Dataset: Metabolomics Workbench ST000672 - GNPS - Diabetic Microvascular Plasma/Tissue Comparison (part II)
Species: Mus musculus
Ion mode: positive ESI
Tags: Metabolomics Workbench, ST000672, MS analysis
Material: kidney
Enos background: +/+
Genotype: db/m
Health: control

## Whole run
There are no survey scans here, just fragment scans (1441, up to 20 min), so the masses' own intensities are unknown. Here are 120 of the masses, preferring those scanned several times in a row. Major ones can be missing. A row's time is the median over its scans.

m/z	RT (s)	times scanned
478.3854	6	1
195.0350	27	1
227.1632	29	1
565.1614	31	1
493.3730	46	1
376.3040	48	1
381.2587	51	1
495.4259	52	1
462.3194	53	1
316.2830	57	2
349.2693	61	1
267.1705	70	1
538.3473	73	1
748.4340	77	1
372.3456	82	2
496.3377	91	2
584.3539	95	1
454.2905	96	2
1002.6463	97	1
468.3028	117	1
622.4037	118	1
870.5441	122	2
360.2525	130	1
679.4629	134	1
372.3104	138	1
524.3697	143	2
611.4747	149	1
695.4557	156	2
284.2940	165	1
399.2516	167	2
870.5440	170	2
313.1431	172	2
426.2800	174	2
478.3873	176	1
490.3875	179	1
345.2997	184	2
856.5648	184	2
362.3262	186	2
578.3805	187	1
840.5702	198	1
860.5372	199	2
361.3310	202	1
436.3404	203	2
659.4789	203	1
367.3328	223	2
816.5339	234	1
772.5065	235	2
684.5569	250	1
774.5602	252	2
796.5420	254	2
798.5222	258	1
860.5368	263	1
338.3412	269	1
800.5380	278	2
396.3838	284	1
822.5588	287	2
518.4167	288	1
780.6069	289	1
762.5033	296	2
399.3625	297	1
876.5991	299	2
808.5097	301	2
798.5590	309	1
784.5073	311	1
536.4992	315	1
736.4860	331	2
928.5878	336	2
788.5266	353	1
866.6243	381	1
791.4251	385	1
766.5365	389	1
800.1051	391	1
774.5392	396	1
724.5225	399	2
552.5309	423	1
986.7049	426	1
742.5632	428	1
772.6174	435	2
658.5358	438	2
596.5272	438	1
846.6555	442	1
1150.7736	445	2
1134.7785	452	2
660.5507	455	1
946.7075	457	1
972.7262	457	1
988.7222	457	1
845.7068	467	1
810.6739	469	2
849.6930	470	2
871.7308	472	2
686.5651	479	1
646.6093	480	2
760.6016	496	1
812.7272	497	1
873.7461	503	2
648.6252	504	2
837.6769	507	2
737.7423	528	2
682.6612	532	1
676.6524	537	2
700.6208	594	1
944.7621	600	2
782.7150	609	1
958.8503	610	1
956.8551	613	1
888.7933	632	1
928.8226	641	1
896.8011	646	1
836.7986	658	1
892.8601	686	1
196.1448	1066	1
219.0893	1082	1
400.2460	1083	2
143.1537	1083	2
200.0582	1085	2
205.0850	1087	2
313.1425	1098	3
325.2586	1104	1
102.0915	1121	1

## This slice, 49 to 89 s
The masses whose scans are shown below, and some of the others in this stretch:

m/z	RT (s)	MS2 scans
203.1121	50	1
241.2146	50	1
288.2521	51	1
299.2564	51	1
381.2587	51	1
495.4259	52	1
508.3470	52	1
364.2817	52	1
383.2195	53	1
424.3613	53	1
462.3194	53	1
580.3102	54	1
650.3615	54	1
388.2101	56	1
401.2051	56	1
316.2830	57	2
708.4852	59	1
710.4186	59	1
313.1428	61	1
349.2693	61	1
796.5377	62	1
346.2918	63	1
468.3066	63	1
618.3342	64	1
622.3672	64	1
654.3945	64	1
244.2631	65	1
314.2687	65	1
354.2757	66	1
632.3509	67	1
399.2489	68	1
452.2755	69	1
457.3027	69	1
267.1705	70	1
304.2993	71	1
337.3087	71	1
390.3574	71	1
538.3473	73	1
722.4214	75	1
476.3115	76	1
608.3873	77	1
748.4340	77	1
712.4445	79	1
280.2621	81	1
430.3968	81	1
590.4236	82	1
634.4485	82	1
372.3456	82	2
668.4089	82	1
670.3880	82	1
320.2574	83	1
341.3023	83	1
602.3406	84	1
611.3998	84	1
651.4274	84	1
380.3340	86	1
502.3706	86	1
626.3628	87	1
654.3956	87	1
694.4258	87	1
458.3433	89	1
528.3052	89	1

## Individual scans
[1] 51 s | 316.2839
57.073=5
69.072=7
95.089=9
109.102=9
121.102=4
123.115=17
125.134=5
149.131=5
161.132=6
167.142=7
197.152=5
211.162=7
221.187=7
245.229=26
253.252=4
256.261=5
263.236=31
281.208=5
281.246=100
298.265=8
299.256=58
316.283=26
Likely formula C18H34O3 ([M+NH4]+, ion C18H38NO3+). Confidence 0.94.
Structure candidates for C18H34O3 [M+NH4]+, most likely first: 10-Oxooctadecanoic acid, CCCCCCCCC(=O)CCCCCCCCC(=O)O, p=0.19 | FA 18:1+1O, CCCCCCCCC1OC1CCCCCCCC(=O)O, p=0.13 | 9-Oxooctadecanoic acid, CCCCCCCCCC(=O)CCCCCCCC(=O)O, p=0.10 | 8-oxo-octadecanoic acid, CCCCCCCCCCC(=O)CCCCCCC(=O)O, p=0.03 | 12-Oxooctadecanoic acid, CCCCCCC(=O)CCCCCCCCCCC(=O)O, p=0.03 | something else, p=0.52
Peak assignments: 109.102 C8H13+ | 121.102 C9H13+ | 123.115 C9H15+ | 125.134 C9H17+ (loss of C9H21NO3) | 149.131 C11H17+ | 161.132 C12H17+ | 167.142 C11H19O+ | 253.252 C17H33O+ (loss of CH5NO2) | 256.261 C16H34NO+ (loss of C2H4O2) | 263.236 C18H31O+ (loss of 2 H2O + NH3) | 281.246 C18H33O2+ (loss of H2O + NH3) | 299.256 C18H35O3+ (loss of NH3) | 316.283 precursor

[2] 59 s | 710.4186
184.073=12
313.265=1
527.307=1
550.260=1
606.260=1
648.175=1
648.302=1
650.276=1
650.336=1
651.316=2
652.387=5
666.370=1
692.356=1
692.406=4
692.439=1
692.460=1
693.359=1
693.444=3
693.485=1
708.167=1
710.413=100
Tentative formulas, best first: C34H65NO12P+, score 0.63. Top candidate: [M+H]+ of C34H64NO12P. Under C34H65NO12P+: peaks explained: 692.406 C34H63NO11P+, 652.387 C31H59NO11P+. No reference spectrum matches.

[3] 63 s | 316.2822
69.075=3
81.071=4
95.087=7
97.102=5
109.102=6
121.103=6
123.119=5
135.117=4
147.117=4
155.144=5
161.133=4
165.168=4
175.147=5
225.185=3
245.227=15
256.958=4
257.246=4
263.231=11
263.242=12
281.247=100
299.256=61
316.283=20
Likely formula C18H34O3 ([M+NH4]+, ion C18H38NO3+). Confidence 0.96. Class: Fatty Acyls.
Structure candidates for C18H34O3 [M+NH4]+, most likely first: 10-Oxooctadecanoic acid, CCCCCCCCC(=O)CCCCCCCCC(=O)O, p=0.19 | FA 18:1+1O, CCCCCCCCC1OC1CCCCCCCC(=O)O, p=0.13 | 9-Oxooctadecanoic acid, CCCCCCCCCC(=O)CCCCCCCC(=O)O, p=0.10 | 8-oxo-octadecanoic acid, CCCCCCCCCCC(=O)CCCCCCC(=O)O, p=0.03 | 12-Oxooctadecanoic acid, CCCCCCC(=O)CCCCCCCCCCC(=O)O, p=0.03 | something else, p=0.52
Peak assignments: 97.102 C7H13+ | 109.102 C8H13+ | 147.117 C11H15+ | 155.144 C10H19O+ (loss of C8H19NO2) | 161.133 C12H17+ | 245.227 C18H29+ | 281.247 C18H33O2+ (loss of H2O + NH3) | 299.256 C18H35O3+ (loss of NH3) | 316.283 precursor

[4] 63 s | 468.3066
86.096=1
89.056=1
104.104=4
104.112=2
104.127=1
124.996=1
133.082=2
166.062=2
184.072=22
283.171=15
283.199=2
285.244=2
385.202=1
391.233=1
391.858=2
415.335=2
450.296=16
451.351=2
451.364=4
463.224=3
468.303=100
Composition C22H47NO7P+; not identified further. Confidence 0.97. Class: Glycerophospholipids. This scan alone may not settle the call.
Peak assignments: 166.062 C5H13NO3P+ | 285.244 C17H33O3+ (loss of C5H14NO4P) | 450.296 C22H45NO6P+ (loss of H2O) | 468.303 precursor

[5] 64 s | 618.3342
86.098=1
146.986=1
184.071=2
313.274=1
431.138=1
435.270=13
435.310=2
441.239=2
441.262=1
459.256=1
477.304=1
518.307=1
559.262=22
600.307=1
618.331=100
A weak lead: PC 20:1;O2, C28H54NO10P, [M+Na]+. Confidence 0.53.
Peak assignments: 441.239 C21H39NaO6P+ (loss of C7H15NO4) | 559.262 C25H45NaO10P+ (loss of C3H9N) | 618.331 precursor

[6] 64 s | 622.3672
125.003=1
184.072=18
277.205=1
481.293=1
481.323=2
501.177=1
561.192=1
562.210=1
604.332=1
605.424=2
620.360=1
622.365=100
A weak lead: PC 22:2;O2, C30H56NO10P, [M+H]+. Confidence 0.61.
Peak assignments: 481.293 C23H46O8P+ (loss of C7H11NO2) | 622.365 precursor

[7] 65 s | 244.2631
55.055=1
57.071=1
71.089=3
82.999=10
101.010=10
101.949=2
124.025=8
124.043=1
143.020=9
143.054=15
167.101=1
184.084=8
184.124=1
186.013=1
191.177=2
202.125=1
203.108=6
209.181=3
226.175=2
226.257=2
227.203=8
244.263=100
Small ions: 57.071 C4H9+. No formula scored well. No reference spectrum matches.

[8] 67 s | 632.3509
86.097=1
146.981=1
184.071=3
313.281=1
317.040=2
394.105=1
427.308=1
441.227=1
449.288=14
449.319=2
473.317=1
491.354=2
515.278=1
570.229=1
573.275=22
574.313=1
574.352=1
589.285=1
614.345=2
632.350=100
Probably PC 21:1;O2, C29H56NO10P, as [M+Na]+. Confidence 0.80.
Peak assignments: 573.275 C26H47NaO10P+ (loss of C3H9N) | 614.345 C29H54NNaO9P+ (loss of H2O) | 632.350 precursor

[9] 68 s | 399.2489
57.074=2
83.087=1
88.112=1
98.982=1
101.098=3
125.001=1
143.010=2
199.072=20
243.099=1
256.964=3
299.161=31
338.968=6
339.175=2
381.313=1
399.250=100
C18H39O7P, seen as [M+H]+. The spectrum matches Tri(butoxyethyl)phosphate, CCCCOCCOP(=O)(OCCOCCCC)OCCOCCCC (MSI level 2). The isomer CCCCOC(C)OP(=O)(OC(C)OCCCC)OC(C)OCCCC fits about as well. (Organic acids and derivatives > Organic phosphoric acids and derivatives).
Peak assignments: 125.001 C2H6O4P+ | 143.010 C2H8O5P+ | 199.072 C6H16O5P+ | 243.099 C8H20O6P+ (loss of C10H20O) | 299.161 C12H28O6P+ (loss of C6H12O) | 399.250 precursor

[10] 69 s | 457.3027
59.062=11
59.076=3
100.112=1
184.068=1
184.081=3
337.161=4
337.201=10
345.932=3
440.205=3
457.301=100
Small ions: 100.112 C6H14N+, 59.062 C2H7N2+. No formula scored well. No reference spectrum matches.

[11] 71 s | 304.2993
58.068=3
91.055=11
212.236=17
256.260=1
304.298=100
Composition C21H38N+; not identified further. Confidence 1.00.
Peak assignments: 91.055 C7H7+ | 212.236 C14H30N+ (loss of C7H8) | 304.298 precursor

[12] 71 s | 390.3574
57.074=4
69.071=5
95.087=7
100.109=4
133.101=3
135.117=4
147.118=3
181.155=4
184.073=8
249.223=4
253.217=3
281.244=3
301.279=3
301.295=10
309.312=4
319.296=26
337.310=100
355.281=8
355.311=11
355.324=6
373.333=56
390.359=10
Likely formula C22H44O4 ([M+NH4]+, ion C22H48NO4+). Confidence 0.89.
Peak assignments: 69.071 C5H9+ | 95.087 C7H11+ | 309.312 C21H41O+ | 319.296 C22H39O+ | 337.310 C22H41O2+ (loss of 2 H2O + NH3) | 373.333 C22H45O4+ (loss of NH3) | 390.359 precursor

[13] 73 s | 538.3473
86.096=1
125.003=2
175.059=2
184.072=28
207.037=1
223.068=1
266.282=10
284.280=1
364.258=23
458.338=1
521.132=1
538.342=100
Tentative formulas, best first: C26H53NO8P+, score 0.33. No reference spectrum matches.

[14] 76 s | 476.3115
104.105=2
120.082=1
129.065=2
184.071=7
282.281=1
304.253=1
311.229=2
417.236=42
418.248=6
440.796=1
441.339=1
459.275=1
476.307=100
A weak lead: LPC O-14:0, C22H48NO6P, [M+Na]+. Confidence 0.68.
Peak assignments: 104.105 C5H14NO+ | 417.236 C19H39NaO6P+ (loss of C3H9N) | 476.307 precursor

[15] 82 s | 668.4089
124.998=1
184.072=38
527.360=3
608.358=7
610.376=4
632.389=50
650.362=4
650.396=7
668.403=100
Losses from the precursor: 2 H2O to 632.389. Tentative formulas, best first: C32H63NO11P+, score 0.67; C37H59NNaO8+, score 0.23. Top candidate: [M+H]+ of C32H62NO11P. Under C32H63NO11P+: assigned ions: 650.396 C32H61NO10P+, 632.389 C32H59NO9P+, 610.376 C29H57NO10P+, 608.358 C29H55NO10P+, 527.360 C29H51O8+. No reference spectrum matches.

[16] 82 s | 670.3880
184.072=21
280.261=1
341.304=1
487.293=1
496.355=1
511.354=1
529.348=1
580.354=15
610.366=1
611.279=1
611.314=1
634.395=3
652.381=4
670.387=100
Losses from the precursor: H2O to 652.381. Tentative formulas, best first: C36H57NNaO9+, score 0.34. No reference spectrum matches.

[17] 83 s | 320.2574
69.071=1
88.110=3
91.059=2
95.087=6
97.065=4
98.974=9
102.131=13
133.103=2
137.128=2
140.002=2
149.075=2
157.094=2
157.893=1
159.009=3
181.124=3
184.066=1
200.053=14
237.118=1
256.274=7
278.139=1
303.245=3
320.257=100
Tentative composition C20H34NO2+. This scan alone may not settle the call.

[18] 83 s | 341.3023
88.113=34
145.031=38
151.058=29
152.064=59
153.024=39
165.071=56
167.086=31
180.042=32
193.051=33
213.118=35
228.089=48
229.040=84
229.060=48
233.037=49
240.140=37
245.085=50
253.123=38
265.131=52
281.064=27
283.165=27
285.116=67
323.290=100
Small ions: 88.113 C5H14N+. No formula scored well. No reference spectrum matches.

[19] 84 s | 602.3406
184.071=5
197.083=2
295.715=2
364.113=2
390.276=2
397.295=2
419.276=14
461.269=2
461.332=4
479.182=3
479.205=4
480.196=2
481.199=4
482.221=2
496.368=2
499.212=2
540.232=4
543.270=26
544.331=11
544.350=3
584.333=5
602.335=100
Losses from the precursor: H2O to 584.333, C3H9N to 543.270. No formula scored well. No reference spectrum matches.

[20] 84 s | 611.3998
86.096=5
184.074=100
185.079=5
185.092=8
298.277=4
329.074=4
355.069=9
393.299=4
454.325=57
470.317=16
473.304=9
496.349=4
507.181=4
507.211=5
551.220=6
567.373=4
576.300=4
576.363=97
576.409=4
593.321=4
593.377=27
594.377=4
Losses from the precursor: H2O + NH3 to 576.363. Small ions: 86.096 C5H12N+. No formula scored well. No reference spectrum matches.

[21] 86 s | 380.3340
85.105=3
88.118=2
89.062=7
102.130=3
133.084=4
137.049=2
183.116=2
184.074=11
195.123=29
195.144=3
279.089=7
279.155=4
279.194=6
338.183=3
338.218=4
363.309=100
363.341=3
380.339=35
Losses from the precursor: NH3 to 363.309. No formula scored well. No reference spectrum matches.

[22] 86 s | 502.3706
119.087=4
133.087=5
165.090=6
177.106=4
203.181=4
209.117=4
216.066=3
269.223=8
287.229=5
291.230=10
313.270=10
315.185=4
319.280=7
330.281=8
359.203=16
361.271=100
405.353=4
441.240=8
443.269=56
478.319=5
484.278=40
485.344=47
Tentative composition C27H52NO7+. This scan alone may not settle the call.

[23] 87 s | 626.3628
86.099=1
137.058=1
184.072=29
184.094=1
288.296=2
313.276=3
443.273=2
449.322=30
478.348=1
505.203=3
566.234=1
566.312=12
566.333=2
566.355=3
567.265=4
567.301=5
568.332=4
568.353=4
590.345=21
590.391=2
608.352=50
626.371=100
Losses from the precursor: H2O to 608.352, 2 H2O to 590.345. No formula scored well. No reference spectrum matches.

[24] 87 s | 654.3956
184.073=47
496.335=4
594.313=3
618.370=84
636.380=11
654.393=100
Tentative composition C31H61NO11P+. This ion alone may not settle the call. Confidence 0.53.
Peak assignments: 496.335 C24H51NO7P+ (loss of C7H10O4) | 618.370 C31H57NO9P+ (loss of 2 H2O) | 636.380 C31H59NO10P+ (loss of H2O) | 654.393 precursor

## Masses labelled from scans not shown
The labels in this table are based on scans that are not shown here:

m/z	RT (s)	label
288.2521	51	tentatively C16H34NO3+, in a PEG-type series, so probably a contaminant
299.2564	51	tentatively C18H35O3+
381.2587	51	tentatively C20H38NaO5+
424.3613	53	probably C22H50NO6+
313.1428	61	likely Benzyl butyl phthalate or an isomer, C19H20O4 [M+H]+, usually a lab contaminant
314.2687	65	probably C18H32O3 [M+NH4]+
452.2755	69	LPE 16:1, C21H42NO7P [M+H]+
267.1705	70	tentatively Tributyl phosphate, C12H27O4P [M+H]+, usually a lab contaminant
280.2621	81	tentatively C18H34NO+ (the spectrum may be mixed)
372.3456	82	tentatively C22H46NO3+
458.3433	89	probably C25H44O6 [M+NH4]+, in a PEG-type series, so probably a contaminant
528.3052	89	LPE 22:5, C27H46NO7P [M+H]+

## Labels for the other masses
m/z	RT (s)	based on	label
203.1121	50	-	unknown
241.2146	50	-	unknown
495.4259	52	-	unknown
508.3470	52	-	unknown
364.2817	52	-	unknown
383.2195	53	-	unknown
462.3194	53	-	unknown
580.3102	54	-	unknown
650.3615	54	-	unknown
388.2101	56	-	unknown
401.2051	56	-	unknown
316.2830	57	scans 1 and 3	probably C18H34O3 [M+NH4]+
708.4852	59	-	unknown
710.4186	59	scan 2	unknown
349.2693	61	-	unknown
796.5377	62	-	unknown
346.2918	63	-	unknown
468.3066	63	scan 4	probably C22H47NO7P+
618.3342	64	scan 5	tentatively PC 20:1;O2, C28H54NO10P [M+Na]+
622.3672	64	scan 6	tentatively PC 22:2;O2, C30H56NO10P [M+H]+
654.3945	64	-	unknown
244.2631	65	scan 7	unknown
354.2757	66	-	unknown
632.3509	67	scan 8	likely PC 21:1;O2, C29H56NO10P [M+Na]+
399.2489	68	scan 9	putatively Tri(butoxyethyl)phosphate or an isomer, C18H39O7P [M+H]+, usually a lab contaminant
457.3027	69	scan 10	unknown
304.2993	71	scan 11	C21H38N+
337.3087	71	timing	probably [M+H-2H2O]+ of the molecule that gives 390.3574 (C22H44O4)
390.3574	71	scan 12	probably C22H44O4 [M+NH4]+
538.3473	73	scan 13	unknown
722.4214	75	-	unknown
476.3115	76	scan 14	tentatively LPC O-14:0, C22H48NO6P [M+Na]+
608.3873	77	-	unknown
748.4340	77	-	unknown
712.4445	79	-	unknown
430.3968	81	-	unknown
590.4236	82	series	likely a PEG-type polymer or detergent, one of a series with steps of C2H4O
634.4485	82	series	likely a PEG-type polymer or detergent, one of a series with steps of C2H4O
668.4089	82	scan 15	unknown
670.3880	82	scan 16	unknown
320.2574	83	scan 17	tentatively C20H34NO2+
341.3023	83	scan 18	unknown
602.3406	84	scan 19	unknown
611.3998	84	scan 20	unknown
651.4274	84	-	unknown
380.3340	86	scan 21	unknown
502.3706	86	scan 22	tentatively C27H52NO7+, in a PEG-type series, so probably a contaminant
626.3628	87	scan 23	unknown
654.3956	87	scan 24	tentatively C31H61NO11P+
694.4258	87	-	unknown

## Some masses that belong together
- At 71 s, 2 masses probably come from one molecule, C22H44O4: 390.3574 [M+NH4]+ and 337.3087 [M+H-2H2O]+.